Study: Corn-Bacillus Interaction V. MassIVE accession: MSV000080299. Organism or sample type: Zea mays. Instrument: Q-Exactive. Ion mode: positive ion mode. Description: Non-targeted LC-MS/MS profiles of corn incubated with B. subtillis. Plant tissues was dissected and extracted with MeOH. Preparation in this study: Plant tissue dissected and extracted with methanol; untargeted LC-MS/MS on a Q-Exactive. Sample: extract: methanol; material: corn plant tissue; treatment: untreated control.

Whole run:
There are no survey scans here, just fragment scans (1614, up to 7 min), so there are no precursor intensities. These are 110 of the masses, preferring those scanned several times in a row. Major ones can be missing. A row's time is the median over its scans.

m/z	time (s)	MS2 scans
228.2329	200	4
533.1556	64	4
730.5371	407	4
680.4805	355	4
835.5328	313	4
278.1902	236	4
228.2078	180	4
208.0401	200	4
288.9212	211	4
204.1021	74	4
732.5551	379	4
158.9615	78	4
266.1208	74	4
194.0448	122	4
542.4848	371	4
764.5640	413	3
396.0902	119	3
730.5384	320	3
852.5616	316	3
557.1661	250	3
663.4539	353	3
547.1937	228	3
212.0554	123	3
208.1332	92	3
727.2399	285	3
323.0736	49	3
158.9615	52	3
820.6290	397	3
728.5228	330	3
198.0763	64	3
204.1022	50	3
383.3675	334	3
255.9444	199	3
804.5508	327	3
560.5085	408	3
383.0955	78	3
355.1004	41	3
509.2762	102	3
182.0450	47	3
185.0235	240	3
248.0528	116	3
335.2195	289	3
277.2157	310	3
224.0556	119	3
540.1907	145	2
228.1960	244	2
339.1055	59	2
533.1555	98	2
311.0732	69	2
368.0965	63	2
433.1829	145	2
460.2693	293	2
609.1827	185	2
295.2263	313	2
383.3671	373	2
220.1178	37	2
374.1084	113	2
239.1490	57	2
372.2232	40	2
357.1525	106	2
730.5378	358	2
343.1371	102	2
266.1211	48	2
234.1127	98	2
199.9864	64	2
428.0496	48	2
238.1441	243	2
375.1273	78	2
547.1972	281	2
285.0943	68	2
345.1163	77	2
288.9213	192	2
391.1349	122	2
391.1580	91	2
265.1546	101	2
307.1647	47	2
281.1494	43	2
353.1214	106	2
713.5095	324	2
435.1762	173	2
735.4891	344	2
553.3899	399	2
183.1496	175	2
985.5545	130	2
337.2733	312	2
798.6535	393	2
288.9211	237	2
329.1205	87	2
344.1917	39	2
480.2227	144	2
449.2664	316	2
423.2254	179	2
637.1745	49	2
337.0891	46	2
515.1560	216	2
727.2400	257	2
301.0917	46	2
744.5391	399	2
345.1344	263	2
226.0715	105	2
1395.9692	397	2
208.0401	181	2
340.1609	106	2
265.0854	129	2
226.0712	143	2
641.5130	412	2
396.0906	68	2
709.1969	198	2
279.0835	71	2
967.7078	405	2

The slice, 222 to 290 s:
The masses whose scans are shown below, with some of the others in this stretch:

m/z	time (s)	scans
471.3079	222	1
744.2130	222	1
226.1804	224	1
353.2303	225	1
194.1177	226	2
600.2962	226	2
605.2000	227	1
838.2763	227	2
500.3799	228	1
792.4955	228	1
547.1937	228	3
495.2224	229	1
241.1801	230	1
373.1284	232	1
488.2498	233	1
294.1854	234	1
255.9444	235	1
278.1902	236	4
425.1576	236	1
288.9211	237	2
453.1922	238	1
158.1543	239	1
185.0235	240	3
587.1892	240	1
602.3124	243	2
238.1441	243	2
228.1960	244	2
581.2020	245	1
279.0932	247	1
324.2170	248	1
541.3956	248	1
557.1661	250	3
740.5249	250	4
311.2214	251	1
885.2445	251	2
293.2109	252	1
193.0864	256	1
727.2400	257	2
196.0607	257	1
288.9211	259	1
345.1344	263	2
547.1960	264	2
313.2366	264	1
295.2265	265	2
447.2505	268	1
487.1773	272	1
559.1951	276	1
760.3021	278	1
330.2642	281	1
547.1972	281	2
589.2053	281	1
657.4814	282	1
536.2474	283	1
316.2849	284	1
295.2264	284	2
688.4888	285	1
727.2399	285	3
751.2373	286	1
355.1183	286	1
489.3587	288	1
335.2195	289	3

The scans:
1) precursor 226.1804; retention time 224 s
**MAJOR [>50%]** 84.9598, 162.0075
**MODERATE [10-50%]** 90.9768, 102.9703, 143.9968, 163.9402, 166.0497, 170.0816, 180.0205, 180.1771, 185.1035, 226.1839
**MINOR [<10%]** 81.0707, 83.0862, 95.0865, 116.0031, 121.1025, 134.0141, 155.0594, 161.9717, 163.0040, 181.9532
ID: Best ion formula, uncertain: C13H24NO2+. This scan alone may not settle the call. Much of the strong signal is not assigned to this ion.

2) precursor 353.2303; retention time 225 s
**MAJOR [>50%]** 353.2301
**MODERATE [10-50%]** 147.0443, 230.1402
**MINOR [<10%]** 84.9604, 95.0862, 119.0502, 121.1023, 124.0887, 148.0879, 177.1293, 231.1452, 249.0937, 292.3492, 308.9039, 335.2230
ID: Best ion formula, uncertain: C20H33O5+. This scan alone may not settle the call.
Peak formulas, by exact mass:
353.2301 C20H33O5+ precursor
335.2230 C20H31O4+ (H2O lost)
148.0879 C10H12O+•
147.0443 C9H7O2+
121.1023 C9H13+
119.0502 C8H7O+
95.0862 C7H11+

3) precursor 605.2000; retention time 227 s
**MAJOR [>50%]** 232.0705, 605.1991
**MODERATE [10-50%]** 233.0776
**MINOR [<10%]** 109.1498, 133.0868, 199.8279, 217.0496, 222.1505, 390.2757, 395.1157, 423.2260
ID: C31H34NaO11+; most likely C31H34O11 as [M+Na]+. No structure assigned.
Peak formulas, by exact mass:
605.1991 C31H34NaO11+ precursor
233.0776 C11H14NaO4+
232.0705 C11H13NaO4+•
217.0496 C12H9O4+
133.0868 C6H13O3+

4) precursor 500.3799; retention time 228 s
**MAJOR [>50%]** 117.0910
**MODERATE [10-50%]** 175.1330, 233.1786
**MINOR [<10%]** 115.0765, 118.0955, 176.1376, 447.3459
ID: [M+NH4]+ of C24H50O9, probably PPG (8), CC(O)COC(C)COC(C)COC(C)COC(C)COC(C)COC(C)COC(C)CO.
Chance of each structure for C24H50O9 [M+NH4]+:
0.76 PPG (8), CC(O)COC(C)COC(C)COC(C)COC(C)COC(C)COC(C)COC(C)CO
0.05 OCCCOCCCOCCCOCCCOCCCOCCCOCCCOCCCO
0.04 CC(O)COC(C)COC(C)COC(C)COCC(C)OCC(C)OCC(C)OCC(C)O
0.15 other
Peak formulas, by exact mass:
233.1786 C15H23NO+•
175.1330 C9H19O3+
117.0910 C6H13O2+
115.0765 C6H11O2+

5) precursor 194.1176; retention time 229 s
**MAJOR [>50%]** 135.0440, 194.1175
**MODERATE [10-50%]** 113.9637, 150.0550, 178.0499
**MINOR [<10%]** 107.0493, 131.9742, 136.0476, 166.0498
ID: C11H16NO2+; most likely C11H15NO2 as [M+H]+. No structure assigned.
Peak formulas, by exact mass:
194.1175 C11H16NO2+ precursor
150.0550 C8H8NO2+ (C3H8 lost)
135.0440 C8H7O2+ (C3H9N lost)
107.0493 C7H7O+ (C4H9NO lost)

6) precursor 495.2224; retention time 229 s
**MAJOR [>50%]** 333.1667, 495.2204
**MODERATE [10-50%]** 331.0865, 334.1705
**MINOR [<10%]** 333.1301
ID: C23H36NaO10+; most likely C23H36O10 as [M+Na]+. No structure assigned.
Peak formulas, by exact mass:
495.2204 C23H36NaO10+ precursor
333.1667 C17H26NaO5+ (C6H10O5 lost)
333.1301 C16H22NaO6+ (C7H14O4 lost)

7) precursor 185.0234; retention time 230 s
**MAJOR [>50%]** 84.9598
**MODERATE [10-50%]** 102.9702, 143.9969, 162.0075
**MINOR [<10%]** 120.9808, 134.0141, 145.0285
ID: Reads as calcium adduct ion (CaC5H9N2O3+).

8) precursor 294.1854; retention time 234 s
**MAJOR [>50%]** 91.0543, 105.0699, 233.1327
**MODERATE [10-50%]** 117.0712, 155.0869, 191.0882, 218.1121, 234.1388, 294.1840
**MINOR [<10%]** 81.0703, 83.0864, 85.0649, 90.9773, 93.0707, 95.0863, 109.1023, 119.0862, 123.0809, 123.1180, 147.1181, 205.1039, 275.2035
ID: Composition C20H24NO+; not identified further.
Peak formulas, by exact mass:
294.1840 C20H24NO+ precursor
233.1327 C18H17+ (C2H7NO lost)
123.0809 C8H11O+ (C12H13N lost)
119.0862 C9H11+ (C11H13NO lost)
109.1023 C8H13+ (C12H11NO lost)
105.0699 C8H9+ (C12H15NO lost)
95.0863 C7H11+ (C13H13NO lost)
93.0707 C7H9+
91.0543 C7H7+
85.0649 C5H9O+
83.0864 C6H11+
81.0703 C6H9+

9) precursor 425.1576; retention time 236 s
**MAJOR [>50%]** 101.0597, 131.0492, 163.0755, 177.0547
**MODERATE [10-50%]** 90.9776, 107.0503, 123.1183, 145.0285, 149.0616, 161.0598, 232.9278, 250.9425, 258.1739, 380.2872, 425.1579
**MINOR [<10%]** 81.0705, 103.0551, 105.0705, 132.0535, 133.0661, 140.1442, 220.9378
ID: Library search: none. Formula: undetermined. Fragments with one fitting formula: 140.1442 C9H18N+, 81.0705 C6H9+.

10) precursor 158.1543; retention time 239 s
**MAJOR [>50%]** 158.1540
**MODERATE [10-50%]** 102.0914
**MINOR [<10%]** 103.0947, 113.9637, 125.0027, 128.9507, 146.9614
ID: C9H20NO+; most likely C9H19NO as [M+H]+. No structure assigned.
Peak formulas, by exact mass:
158.1540 C9H20NO+ precursor
102.0914 C5H12NO+ (C4H8 lost)

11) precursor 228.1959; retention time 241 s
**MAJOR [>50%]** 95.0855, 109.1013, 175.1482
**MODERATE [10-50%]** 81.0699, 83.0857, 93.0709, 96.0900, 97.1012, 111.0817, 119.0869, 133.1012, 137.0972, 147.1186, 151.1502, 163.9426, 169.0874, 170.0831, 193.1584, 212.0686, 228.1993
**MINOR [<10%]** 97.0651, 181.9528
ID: Composition C13H26NO2+; not identified further.
Peak formulas, by exact mass:
193.1584 C13H21O+ (H2O + NH3 lost)
175.1482 C13H19+ (2 H2O + NH3 lost)
133.1012 C10H13+
109.1013 C8H13+ (C5H13NO2 lost)
97.1012 C7H13+ (C6H13NO2 lost)
97.0651 C6H9O+ (C7H17NO lost)
95.0855 C7H11+ (C6H15NO2 lost)
93.0709 C7H9+
83.0857 C6H11+ (C7H15NO2 lost)
81.0699 C6H9+ (C7H17NO2 lost)

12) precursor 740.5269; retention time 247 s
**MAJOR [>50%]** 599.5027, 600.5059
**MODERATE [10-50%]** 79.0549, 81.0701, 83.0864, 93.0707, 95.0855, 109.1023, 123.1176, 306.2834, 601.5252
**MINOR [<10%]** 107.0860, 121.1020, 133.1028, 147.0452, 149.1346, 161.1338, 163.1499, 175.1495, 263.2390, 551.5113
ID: PE 36:4, C41H74NO8P, [M+H]+; phosphatidylethanolamine by its class-specific fragments.
Peak formulas, by exact mass:
599.5027 C39H67O4+ (C2H8NO4P lost)
147.0452 C9H7O2+
123.1176 C9H15+
121.1020 C9H13+
109.1023 C8H13+
107.0860 C8H11+
95.0855 C7H11+
93.0707 C7H9+
83.0864 C6H11+
81.0701 C6H9+
79.0549 C6H7+

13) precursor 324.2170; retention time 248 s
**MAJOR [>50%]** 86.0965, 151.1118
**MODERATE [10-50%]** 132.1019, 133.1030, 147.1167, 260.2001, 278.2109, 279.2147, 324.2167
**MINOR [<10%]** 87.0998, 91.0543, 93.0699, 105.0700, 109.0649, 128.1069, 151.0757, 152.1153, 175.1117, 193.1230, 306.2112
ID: Neutral formula C18H29NO4 ([M+H]+); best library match JA-L-Ile, SMILES CCC=CCC1C(=O)CCC1CC(=O)NC(C(=O)O)C(C)CC. A positional isomer or stereoisomer could give the same spectrum.
Peak formulas, by exact mass:
324.2167 C18H30NO4+ precursor
278.2109 C17H28NO2+ (CH2O2 lost)
260.2001 C17H26NO+ (CH2O2 + H2O lost)
193.1230 C12H17O2+ (C6H13NO2 lost)
175.1117 C12H15O+ (C6H15NO3 lost)
151.1118 C10H15O+ (C8H15NO3 lost)
151.0757 C9H11O2+ (C9H19NO2 lost)
147.1167 C11H15+ (C7H15NO4 lost)
132.1019 C6H14NO2+ (C12H16O2 lost)
128.1069 C7H14NO+ (C11H16O3 lost)
109.0649 C7H9O+
105.0700 C8H9+
93.0699 C7H9+
91.0543 C7H7+
86.0965 C5H12N+

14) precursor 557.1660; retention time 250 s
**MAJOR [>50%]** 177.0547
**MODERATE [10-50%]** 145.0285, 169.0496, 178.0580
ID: Composition C28H29O12+; not identified further.
Peak formulas, by exact mass:
177.0547 C10H9O3+
169.0496 C8H9O4+
145.0285 C9H5O2+

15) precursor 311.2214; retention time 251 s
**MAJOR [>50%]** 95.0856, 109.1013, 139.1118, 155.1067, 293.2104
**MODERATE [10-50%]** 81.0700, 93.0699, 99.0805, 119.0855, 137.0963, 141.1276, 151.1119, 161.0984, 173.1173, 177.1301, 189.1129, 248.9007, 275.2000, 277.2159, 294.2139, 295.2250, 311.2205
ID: Composition C18H31O4+; not identified further.
Peak formulas, by exact mass:
311.2205 C18H31O4+ precursor
293.2104 C18H29O3+ (H2O lost)
275.2000 C18H27O2+ (2 H2O lost)
189.1129 C9H17O4+ (C9H14 lost)
173.1173 C9H17O3+ (C9H14O lost)
155.1067 C9H15O2+ (C9H16O2 lost)
151.1119 C10H15O+ (C8H16O3 lost)
141.1276 C9H17O+ (C9H14O3 lost)
139.1118 C9H15O+ (C9H16O3 lost)
137.0963 C9H13O+ (C9H18O3 lost)
119.0855 C9H11+ (C9H20O4 lost)
109.1013 C8H13+
99.0805 C6H11O+
95.0856 C7H11+
93.0699 C7H9+
81.0700 C6H9+

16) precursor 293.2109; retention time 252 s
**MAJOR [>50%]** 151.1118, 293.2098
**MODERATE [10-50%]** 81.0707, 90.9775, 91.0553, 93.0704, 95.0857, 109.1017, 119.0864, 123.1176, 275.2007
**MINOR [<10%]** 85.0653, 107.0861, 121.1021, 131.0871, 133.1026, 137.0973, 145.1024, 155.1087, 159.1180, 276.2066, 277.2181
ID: Composition C18H29O3+; not identified further.
Peak formulas, by exact mass:
293.2098 C18H29O3+ precursor
275.2007 C18H27O2+ (H2O lost)
151.1118 C10H15O+ (C8H14O2 lost)
123.1176 C9H15+ (C9H14O3 lost)
121.1021 C9H13+ (C9H16O3 lost)
119.0864 C9H11+ (C9H18O3 lost)
109.1017 C8H13+ (C10H16O3 lost)
107.0861 C8H11+ (C10H18O3 lost)
95.0857 C7H11+ (C11H18O3 lost)
93.0704 C7H9+
91.0553 C7H7+
85.0653 C5H9O+
81.0707 C6H9+

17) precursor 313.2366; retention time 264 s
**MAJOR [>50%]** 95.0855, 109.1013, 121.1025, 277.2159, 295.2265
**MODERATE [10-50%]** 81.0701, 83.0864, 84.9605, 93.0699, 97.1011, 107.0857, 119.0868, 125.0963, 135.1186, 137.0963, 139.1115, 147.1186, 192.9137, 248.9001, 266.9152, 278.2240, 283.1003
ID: Composition C18H33O4+; not identified further.
Peak formulas, by exact mass:
295.2265 C18H31O3+ (H2O lost)
278.2240 C18H30O2+•
277.2159 C18H29O2+ (2 H2O lost)
139.1115 C9H15O+ (C9H18O3 lost)
137.0963 C9H13O+ (C9H20O3 lost)
125.0963 C8H13O+ (C10H20O3 lost)
109.1013 C8H13+
107.0857 C8H11+
97.1011 C7H13+
95.0855 C7H11+
93.0699 C7H9+
83.0864 C6H11+
81.0701 C6H9+

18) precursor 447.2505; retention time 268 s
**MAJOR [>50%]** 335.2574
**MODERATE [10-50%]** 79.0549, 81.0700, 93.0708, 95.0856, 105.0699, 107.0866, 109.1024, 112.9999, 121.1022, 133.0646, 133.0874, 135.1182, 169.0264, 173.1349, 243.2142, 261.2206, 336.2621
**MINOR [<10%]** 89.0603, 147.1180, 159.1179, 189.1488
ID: C22H40O7P+; most likely C22H39O7P as [M+H]+. No structure assigned.
Chance of each structure for C22H39O7P [M+H]+:
0.11 CCC=CCC=CCC=CCCCCCCCC(=O)OCC(O)COP(=O)(O)OC (in silico)
0.04 CCC=CCC=CCC=CCCCCCCCC(=O)OC(CO)COP(=O)(O)OC (in silico)
0.85 other
Peak formulas, by exact mass:
335.2574 C21H35O3+ (CH5O4P lost)
261.2206 C18H29O+ (C4H11O6P lost)
189.1488 C10H21O3+
169.0264 C4H10O5P+
159.1179 C12H15+
133.0646 C9H9O+
121.1022 C9H13+
112.9999 CH6O4P+
107.0866 C8H11+
105.0699 C8H9+
95.0856 C7H11+
93.0708 C7H9+
89.0603 C4H9O2+
81.0700 C6H9+
79.0549 C6H7+

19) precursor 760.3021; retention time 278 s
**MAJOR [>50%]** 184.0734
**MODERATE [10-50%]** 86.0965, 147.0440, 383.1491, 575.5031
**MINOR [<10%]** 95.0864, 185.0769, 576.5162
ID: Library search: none. Formula: undetermined. Fragments with one fitting formula: 95.0864 C7H11+, 86.0965 C5H12N+.

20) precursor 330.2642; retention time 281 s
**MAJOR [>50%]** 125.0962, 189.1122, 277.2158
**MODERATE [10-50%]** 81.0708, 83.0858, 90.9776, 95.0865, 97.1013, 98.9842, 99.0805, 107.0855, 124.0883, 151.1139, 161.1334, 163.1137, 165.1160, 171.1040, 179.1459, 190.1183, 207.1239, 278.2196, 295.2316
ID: C18H36NO4+; most likely C18H32O4 as [M+NH4]+. No structure assigned.
Peak formulas, by exact mass:
277.2158 C18H29O2+ (2 H2O + NH3 lost)
189.1122 C9H17O4+ (C9H19N lost)
165.1160 C10H15NO+•
161.1334 C12H17+
125.0962 C8H13O+
107.0855 C8H11+
99.0805 C6H11O+
97.1013 C7H13+
95.0865 C7H11+
83.0858 C6H11+
81.0708 C6H9+

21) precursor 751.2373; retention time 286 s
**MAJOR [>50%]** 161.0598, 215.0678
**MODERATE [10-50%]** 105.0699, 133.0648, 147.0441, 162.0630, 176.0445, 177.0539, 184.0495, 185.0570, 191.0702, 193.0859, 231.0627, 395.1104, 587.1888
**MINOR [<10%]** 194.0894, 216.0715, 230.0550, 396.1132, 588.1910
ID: C40H40NaO13+; most likely C40H40O13 as [M+Na]+. No structure assigned.
Peak formulas, by exact mass:
231.0627 C11H12NaO4+
215.0678 C11H12NaO3+
193.0859 C11H13O3+
191.0702 C11H11O3+
185.0570 C10H10NaO2+
184.0495 C10H9NaO2+•
177.0539 C10H9O3+
176.0445 C8H9NaO3+•
161.0598 C10H9O2+
147.0441 C9H7O2+
133.0648 C9H9O+
105.0699 C8H9+

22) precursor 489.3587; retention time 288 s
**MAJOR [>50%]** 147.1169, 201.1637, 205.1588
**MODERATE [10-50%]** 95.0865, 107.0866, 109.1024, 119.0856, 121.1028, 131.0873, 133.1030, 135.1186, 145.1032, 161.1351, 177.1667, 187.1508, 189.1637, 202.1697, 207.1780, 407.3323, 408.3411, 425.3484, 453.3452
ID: euscaphic acid, CC1CCC2(C(=O)O)CCC3(C)C(=CCC4C5(C)CC(O)C(O)C(C)(C)C5CCC43C)C2C1(C)O or a close isomer (C30H48O5, [M+H]+). Likely class: Prenol lipids.
Chance of each structure for C30H48O5 [M+H]+:
0.50 euscaphic acid, CC1CCC2(C(=O)O)CCC3(C)C(=CCC4C5(C)CC(O)C(O)C(C)(C)C5CCC43C)C2C1(C)O
0.07 arjunic acid, CC1(C)CCC2(C(=O)O)CCC3(C)C(=CCC4C5(C)CC(O)C(O)C(C)(C)C5CCC43C)C2C1O
0.04 CC(C(=O)O)C1(O)CCC2C3=CCC4C5(C)CC(O)C(O)C(C)(C)C5CCC4(C)C3(C)CCC21C
0.04 CC1(C)CCC2(C(=O)O)CCC3(C)C(=CCC4C5(C)CC(O)C(O)C(C)(C)C5CCC43C)C2(O)C1
0.35 other
Peak formulas, by exact mass:
408.3411 C29H44O+•
407.3323 C29H43O+
205.1588 C14H21O+
201.1637 C15H21+
189.1637 C14H21+
147.1169 C11H15+
119.0856 C9H11+
107.0866 C8H11+
95.0865 C7H11+

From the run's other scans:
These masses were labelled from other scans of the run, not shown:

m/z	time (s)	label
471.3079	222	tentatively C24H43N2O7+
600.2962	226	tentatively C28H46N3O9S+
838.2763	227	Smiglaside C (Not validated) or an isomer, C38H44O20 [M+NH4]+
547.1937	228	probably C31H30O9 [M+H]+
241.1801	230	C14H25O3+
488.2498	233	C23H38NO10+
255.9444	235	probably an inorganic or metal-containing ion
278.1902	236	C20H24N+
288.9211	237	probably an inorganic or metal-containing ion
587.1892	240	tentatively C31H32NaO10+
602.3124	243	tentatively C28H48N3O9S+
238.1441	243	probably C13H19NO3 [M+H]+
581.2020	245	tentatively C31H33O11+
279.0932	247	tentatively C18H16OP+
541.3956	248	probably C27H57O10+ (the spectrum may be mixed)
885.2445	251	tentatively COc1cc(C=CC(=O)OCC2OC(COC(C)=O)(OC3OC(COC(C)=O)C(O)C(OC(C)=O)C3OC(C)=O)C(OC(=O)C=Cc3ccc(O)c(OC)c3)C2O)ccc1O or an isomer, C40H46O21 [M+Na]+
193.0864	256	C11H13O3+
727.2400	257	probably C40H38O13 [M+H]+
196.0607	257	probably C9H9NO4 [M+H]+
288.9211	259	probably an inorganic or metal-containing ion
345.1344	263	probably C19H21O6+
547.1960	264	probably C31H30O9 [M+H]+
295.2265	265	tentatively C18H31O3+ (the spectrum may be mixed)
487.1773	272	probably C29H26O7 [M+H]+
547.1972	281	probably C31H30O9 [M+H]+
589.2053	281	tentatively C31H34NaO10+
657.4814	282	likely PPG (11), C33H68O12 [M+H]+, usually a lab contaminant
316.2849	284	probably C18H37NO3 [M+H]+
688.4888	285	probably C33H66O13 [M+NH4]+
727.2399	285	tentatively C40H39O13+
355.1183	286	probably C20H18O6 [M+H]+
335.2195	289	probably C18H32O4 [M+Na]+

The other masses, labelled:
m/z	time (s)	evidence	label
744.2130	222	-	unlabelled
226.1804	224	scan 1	tentatively C13H24NO2+ (the spectrum may be mixed)
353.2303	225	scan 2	tentatively C20H33O5+
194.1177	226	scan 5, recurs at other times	probably C11H15NO2 [M+H]+ (perhaps background, or a peak's tail)
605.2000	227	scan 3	probably C31H34O11 [M+Na]+
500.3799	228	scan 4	likely PPG (8), C24H50O9 [M+NH4]+, usually a lab contaminant
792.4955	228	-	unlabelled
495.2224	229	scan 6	probably C23H36O10 [M+Na]+
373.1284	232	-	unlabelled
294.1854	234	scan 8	C20H24NO+
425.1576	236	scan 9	unlabelled
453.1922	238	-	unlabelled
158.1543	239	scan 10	probably C9H19NO [M+H]+
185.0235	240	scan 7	probably a calcium adduct ion
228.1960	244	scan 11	C13H26NO2+
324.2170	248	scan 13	putatively JA-L-Ile or an isomer, C18H29NO4 [M+H]+
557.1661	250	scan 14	C28H29O12+
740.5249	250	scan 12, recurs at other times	PE 36:4, C41H74NO8P [M+H]+ (perhaps background, or a peak's tail)
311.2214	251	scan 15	C18H31O4+
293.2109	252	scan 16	C18H29O3+
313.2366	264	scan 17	C18H33O4+
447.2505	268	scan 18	probably C22H39O7P [M+H]+
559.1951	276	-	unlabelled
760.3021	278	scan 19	unlabelled
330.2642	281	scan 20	probably C18H32O4 [M+NH4]+
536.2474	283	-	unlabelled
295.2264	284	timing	probably [M+H-H2O]+ of the molecule that gives 330.2642 (C18H32O4)
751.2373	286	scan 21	probably C40H40O13 [M+Na]+
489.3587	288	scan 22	euscaphic acid or an isomer, C30H48O5 [M+H]+

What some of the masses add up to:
- At 281 s, 2 masses probably come from one molecule, C18H32O4: 330.2642 [M+NH4]+ and 295.2264 [M+H-H2O]+.